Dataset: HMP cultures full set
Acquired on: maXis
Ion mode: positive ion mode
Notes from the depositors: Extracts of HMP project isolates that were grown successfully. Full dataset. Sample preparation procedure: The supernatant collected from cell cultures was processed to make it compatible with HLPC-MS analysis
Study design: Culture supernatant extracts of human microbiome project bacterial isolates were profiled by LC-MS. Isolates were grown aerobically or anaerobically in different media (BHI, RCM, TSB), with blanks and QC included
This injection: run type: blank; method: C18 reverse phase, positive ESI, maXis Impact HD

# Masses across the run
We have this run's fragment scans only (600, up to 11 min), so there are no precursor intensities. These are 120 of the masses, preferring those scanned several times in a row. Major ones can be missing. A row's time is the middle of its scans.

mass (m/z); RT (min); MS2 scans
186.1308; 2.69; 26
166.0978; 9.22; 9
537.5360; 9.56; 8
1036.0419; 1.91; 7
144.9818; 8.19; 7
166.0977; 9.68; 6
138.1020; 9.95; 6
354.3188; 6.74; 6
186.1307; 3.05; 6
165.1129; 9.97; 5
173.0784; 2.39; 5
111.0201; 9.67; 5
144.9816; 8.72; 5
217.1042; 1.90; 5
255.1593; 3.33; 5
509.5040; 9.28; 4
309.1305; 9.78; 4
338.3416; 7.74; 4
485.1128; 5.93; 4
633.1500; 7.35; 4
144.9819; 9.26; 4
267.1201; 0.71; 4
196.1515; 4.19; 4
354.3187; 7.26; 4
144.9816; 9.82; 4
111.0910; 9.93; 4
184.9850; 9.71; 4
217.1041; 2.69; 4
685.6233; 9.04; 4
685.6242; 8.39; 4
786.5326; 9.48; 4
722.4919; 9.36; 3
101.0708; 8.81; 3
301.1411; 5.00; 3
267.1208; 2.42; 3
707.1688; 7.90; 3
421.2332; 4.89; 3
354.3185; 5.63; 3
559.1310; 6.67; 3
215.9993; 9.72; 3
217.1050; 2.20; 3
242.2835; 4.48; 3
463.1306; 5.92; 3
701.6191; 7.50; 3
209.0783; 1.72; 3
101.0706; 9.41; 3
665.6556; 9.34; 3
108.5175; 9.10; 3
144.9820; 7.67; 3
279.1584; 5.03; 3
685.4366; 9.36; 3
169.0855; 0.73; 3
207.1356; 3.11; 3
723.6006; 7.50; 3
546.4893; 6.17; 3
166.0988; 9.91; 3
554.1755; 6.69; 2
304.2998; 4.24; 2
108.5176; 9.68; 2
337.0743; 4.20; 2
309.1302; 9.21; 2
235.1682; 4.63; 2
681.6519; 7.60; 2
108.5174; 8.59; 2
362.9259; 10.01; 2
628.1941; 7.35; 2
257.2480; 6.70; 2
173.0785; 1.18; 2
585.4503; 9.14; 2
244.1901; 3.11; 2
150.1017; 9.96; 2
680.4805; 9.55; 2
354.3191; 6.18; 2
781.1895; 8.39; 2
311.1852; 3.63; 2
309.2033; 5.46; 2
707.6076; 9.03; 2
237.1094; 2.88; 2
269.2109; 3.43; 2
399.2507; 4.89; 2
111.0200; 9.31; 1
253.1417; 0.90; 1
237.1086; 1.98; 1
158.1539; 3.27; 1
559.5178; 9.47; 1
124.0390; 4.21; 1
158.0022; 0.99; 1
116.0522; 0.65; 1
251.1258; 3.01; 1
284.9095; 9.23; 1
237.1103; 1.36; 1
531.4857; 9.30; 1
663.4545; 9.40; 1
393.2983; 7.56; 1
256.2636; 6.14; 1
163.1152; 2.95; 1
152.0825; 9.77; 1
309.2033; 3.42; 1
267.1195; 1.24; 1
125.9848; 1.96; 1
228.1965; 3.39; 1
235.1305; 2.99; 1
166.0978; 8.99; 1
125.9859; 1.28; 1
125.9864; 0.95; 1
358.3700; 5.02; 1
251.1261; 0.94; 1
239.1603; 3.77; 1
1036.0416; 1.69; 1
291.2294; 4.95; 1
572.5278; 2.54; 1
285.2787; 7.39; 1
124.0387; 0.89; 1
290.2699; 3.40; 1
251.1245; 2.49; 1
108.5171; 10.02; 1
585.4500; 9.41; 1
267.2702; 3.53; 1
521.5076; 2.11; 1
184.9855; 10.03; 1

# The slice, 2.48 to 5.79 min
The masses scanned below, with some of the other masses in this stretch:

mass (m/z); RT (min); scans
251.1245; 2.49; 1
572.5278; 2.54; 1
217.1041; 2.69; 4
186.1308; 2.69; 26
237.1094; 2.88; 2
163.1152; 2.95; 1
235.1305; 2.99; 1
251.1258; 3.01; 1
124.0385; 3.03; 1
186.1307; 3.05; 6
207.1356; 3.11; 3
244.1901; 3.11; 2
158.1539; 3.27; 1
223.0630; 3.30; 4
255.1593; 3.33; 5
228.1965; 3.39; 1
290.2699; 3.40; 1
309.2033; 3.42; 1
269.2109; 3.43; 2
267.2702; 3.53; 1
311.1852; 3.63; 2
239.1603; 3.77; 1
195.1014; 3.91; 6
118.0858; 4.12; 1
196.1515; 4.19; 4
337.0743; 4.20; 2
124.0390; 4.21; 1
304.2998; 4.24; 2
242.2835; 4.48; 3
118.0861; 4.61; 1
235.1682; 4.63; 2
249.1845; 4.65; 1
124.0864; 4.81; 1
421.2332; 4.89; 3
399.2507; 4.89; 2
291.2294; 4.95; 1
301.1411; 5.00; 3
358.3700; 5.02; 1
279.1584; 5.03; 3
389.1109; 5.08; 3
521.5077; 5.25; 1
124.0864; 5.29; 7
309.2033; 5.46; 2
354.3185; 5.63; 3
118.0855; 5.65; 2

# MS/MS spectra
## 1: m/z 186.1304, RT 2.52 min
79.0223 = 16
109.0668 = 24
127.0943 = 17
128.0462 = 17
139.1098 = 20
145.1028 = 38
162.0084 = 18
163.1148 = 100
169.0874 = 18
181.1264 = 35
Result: Not annotated.

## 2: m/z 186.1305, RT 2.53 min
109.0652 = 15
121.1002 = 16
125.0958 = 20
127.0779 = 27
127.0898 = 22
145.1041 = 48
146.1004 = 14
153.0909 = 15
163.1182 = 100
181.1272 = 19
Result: No annotation.

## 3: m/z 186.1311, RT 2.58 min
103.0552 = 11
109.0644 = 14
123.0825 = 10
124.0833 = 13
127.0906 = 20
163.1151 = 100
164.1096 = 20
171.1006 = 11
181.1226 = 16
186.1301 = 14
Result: No confident match or formula.

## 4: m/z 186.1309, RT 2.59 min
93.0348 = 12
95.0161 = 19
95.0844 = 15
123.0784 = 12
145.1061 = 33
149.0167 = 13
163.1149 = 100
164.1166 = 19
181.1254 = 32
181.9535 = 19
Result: Unassigned.

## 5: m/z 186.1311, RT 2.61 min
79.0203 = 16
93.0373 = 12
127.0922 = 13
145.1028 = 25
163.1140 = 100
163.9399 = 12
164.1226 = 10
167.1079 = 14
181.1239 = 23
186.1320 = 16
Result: No annotation.

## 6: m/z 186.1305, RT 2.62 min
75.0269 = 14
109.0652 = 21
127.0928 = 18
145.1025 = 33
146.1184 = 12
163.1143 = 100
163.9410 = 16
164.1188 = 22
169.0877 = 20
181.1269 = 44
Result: Unknown.

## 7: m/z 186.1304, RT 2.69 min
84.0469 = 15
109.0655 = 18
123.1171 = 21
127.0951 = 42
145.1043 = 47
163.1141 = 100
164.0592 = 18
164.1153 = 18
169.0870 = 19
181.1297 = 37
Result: Low-mass fragments fit 123.1171 C9H15+.

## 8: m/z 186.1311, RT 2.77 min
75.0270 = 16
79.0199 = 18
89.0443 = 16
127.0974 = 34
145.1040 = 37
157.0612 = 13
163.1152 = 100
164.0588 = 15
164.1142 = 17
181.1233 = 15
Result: No annotation.

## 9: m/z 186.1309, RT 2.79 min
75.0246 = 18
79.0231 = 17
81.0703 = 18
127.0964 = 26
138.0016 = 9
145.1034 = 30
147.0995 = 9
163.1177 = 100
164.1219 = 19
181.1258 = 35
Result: Low-mass fragments fit 81.0703 C6H9+.

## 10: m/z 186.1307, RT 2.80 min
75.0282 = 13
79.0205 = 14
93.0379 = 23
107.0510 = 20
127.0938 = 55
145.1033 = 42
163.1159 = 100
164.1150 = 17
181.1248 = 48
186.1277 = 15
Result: Not annotated.

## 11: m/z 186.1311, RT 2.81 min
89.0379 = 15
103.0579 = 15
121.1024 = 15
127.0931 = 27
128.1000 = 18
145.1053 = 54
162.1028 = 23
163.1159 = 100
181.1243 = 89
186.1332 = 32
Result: Unassigned.

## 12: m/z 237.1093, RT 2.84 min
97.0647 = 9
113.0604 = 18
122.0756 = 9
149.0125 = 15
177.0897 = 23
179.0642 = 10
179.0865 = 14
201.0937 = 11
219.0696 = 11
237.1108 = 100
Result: Tentative composition C11H18NaO4+.

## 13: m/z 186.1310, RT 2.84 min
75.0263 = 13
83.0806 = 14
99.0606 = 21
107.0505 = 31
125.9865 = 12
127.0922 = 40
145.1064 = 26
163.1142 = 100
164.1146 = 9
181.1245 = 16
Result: Unknown.

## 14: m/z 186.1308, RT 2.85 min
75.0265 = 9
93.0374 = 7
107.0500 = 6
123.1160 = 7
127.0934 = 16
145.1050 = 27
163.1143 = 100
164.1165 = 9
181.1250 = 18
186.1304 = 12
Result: Low-mass fragments fit 123.1160 C9H15+.

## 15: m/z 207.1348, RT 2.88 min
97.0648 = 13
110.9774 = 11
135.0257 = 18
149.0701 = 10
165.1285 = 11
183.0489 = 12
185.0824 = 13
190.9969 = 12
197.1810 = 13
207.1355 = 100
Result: Tentative composition C11H20NaO2+. Another ion of the same compound would help confirm this.

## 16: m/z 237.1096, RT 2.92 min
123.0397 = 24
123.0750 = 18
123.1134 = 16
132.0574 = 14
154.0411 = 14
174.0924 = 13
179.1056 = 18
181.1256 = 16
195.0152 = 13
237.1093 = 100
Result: Tentative composition C11H18NaO4+. This spectrum alone may not be enough to confirm it.

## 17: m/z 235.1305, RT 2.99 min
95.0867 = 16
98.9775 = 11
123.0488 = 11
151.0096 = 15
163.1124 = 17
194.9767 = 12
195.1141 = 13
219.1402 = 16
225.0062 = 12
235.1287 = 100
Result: Tentative composition C12H20NaO3+.

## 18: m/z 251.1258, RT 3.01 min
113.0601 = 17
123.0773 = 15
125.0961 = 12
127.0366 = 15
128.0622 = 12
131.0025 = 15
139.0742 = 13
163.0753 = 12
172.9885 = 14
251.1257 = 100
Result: Tentative composition C12H20NaO4+. Another ion of the same compound would help confirm this.

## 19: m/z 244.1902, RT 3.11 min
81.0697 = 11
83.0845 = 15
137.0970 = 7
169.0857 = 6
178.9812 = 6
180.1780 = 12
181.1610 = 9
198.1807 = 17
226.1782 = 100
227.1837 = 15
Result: [M+H]+ of C13H25NO3; a weak lead is N-Undecanoylglycine, CCCCCCCCCCC(=O)NCC(=O)O or something close to it.
Possible structures for C13H25NO3 [M+H]+ (probability):
- N-Undecanoylglycine, CCCCCCCCCCC(=O)NCC(=O)O, p=43%
- something else, p=57%
Fragment ions:
- 81.0697 C6H9+
- 83.0845 C6H11+
- 226.1782 C13H24NO2+ (H2O lost)

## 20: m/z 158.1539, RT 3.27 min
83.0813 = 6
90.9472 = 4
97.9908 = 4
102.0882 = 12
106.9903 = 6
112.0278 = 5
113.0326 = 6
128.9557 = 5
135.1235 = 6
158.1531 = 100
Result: Tentative composition C9H20NO+.

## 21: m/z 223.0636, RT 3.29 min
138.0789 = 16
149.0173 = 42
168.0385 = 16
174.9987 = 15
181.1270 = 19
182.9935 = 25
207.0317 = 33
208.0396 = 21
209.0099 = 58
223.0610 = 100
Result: Likely siloxane background ion. A better scan would help confirm this.

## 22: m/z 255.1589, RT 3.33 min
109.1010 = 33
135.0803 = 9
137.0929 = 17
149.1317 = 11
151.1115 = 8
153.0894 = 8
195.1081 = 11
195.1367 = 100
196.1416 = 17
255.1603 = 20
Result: Tentative composition C14H23O4+.
Fragment ions:
- 109.1010 C8H13+
- 135.0803 C9H11O+
- 149.1317 C11H17+
- 151.1115 C10H15O+
- 153.0894 C9H13O2+
- 195.1367 C12H19O2+ (C2H4O2 lost)
- 255.1603 precursor

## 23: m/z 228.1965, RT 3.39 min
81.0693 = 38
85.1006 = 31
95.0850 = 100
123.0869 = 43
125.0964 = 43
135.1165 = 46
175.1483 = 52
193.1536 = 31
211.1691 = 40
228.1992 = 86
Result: Losses from the precursor: NH3 to 211.1691. Tentative formulas, best first: C13H26NO2+, score 0.60. Top candidate: [M+H]+ of C13H25NO2. Under C13H26NO2+: peaks explained: 211.1691 C13H23O2+, 175.1483 C13H19+, 135.1165 C10H15+, 125.0964 C8H13O+, 95.0850 C7H11+, 85.1006 C6H13+, 81.0693 C6H9+.

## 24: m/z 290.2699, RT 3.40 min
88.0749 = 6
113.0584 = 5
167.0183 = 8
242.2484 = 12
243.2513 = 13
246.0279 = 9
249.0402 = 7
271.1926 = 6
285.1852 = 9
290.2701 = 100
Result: Tentative composition C16H36NO3+. A better scan would help confirm this.

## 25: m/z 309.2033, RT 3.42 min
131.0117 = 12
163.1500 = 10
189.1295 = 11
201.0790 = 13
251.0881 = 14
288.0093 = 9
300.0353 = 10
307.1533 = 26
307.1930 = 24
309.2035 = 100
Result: Unassigned.

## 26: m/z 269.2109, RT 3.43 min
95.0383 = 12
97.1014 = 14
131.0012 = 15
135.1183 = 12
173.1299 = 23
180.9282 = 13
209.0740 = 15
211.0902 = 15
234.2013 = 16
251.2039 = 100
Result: Tentative composition C16H29O3+. Some main peaks are unassigned, so the spectrum may be mixed.

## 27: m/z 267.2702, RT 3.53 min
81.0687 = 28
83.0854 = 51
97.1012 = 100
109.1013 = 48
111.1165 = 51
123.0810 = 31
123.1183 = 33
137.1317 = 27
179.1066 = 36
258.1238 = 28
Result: Tentative composition C18H35O+. This spectrum alone may not be enough to confirm it.

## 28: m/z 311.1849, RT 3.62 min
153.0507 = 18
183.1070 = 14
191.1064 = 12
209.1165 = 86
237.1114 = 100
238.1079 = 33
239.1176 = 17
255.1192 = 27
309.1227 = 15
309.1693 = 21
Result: Tentative composition C17H27O5+.

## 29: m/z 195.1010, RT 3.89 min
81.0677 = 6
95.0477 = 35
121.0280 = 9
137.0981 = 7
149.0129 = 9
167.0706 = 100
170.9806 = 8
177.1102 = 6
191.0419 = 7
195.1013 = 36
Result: Ion C11H15O3+, likely [M+H]+ of C11H14O3; structure open.
Fragment ions:
- 95.0477 C6H7O+
- 121.0280 C7H5O2+ (C4H10O lost)
- 167.0706 C9H11O3+ (C2H4 lost)
- 195.1013 precursor

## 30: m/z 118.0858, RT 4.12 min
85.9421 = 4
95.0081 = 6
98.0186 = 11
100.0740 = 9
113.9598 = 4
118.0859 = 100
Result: Ion formula C5H12NO2+; adduct and structure open.

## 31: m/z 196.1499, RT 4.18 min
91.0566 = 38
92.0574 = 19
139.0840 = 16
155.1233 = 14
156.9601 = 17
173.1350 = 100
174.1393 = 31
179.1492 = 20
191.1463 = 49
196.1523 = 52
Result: Unassigned.

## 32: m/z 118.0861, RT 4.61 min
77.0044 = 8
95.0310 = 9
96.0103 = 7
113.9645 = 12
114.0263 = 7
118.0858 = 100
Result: Ion formula C5H12NO2+; adduct and structure open.

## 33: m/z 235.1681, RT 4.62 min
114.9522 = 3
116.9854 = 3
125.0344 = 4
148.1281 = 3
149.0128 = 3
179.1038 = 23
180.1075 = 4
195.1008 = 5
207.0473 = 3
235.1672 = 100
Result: Ion formula C15H23O2+; adduct and structure open. A better scan would help confirm this.

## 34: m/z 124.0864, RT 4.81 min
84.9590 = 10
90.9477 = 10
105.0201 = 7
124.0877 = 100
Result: Tentative composition C6H10N3+.

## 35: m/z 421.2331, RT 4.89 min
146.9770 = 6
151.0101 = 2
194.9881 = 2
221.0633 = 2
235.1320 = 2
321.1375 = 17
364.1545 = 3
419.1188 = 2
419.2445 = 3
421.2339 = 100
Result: Tentative composition C18H39NaO7P+.

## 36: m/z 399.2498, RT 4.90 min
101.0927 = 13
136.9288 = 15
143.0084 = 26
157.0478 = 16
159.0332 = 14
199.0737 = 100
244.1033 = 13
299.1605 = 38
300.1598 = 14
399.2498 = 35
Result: Tentative composition C18H40O7P+.

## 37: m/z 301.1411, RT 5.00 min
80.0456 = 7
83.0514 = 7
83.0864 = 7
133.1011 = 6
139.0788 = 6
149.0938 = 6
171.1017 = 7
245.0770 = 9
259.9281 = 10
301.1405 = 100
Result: Tentative composition C16H22NaO4+.

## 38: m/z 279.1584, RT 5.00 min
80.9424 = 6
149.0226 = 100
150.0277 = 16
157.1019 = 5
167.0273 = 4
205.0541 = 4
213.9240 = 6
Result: Ion C16H23O4+, likely [M+H]+ of C16H22O4; structure open. Likely class: Benzene and substituted derivatives.
Possible structures for C16H22O4 [M+H]+ (probability):
- Dibutyl phthalate, CCCCOC(=O)c1ccccc1C(=O)OCCCC, p=7%
- Diisobutyl phthalate, CC(C)COC(=O)c1ccccc1C(=O)OCC(C)C, p=4%
- something else, p=89%
Fragment ions:
- 149.0226 C8H5O3+
- 157.1019 C12H13+

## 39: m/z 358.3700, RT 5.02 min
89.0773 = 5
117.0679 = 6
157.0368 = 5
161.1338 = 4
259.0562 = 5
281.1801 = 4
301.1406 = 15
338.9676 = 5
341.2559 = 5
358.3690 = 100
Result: Tentative composition C22H48NO2+. A better scan would help confirm this.

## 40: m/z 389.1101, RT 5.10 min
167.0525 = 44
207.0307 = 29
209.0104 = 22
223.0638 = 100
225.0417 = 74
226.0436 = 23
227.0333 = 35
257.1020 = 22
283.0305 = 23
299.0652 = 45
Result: Likely siloxane background ion.

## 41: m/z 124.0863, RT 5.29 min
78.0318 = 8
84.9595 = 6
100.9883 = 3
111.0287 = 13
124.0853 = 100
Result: Ion formula C6H10N3+; adduct and structure open. A better scan would help confirm this.

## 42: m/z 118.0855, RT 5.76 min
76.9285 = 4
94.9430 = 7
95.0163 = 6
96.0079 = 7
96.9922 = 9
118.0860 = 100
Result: Tentative composition C5H12NO2+.

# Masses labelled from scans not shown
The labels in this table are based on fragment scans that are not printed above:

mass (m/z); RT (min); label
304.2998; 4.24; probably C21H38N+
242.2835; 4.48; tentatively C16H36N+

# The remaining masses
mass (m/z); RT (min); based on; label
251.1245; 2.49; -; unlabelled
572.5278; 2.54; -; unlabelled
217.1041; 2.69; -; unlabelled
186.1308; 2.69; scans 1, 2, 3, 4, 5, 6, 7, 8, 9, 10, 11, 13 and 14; unlabelled
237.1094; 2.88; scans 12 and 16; tentatively C11H18NaO4+
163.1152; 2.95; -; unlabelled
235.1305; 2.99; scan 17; tentatively C12H20NaO3+
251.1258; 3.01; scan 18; tentatively C12H20NaO4+
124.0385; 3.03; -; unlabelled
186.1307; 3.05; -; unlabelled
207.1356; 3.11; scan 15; tentatively C11H20NaO2+
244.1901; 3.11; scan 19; tentatively N-Undecanoylglycine or an isomer, C13H25NO3 [M+H]+
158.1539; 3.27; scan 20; tentatively C9H20NO+
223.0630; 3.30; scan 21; probably a siloxane background ion
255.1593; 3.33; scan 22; tentatively C14H23O4+
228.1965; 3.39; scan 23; unlabelled
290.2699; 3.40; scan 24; tentatively C16H36NO3+
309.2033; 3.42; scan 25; unlabelled
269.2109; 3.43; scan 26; tentatively C16H29O3+ (the spectrum may be mixed)
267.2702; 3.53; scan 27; tentatively C18H35O+
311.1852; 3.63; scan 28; tentatively C17H27O5+
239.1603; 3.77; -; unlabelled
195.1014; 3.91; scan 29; probably C11H14O3 [M+H]+
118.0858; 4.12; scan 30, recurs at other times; probably C5H12NO2+ (perhaps background, or a peak's tail)
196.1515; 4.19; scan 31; unlabelled
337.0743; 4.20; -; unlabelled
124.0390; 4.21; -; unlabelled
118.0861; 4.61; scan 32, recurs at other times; probably C5H12NO2+ (perhaps background, or a peak's tail)
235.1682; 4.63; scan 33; probably C15H23O2+
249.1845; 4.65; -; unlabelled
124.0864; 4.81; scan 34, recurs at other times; tentatively C6H10N3+ (perhaps background, or a peak's tail)
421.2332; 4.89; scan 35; tentatively C18H39NaO7P+
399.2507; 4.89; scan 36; tentatively C18H40O7P+
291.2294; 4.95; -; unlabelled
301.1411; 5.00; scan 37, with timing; probably [M+Na]+ of the molecule that gives 279.1584 (C16H22O4)
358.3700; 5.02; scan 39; tentatively C22H48NO2+
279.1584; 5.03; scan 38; probably C16H22O4 [M+H]+
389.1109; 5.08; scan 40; probably a siloxane background ion
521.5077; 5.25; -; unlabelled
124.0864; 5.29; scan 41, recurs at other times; probably C6H10N3+ (perhaps background, or a peak's tail)
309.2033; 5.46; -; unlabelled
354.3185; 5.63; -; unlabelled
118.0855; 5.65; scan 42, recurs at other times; tentatively C5H12NO2+ (perhaps background, or a peak's tail)

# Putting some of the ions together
- At 5.03 min, 2 masses probably come from one molecule, C16H22O4: 279.1584 [M+H]+ and 301.1411 [M+Na]+.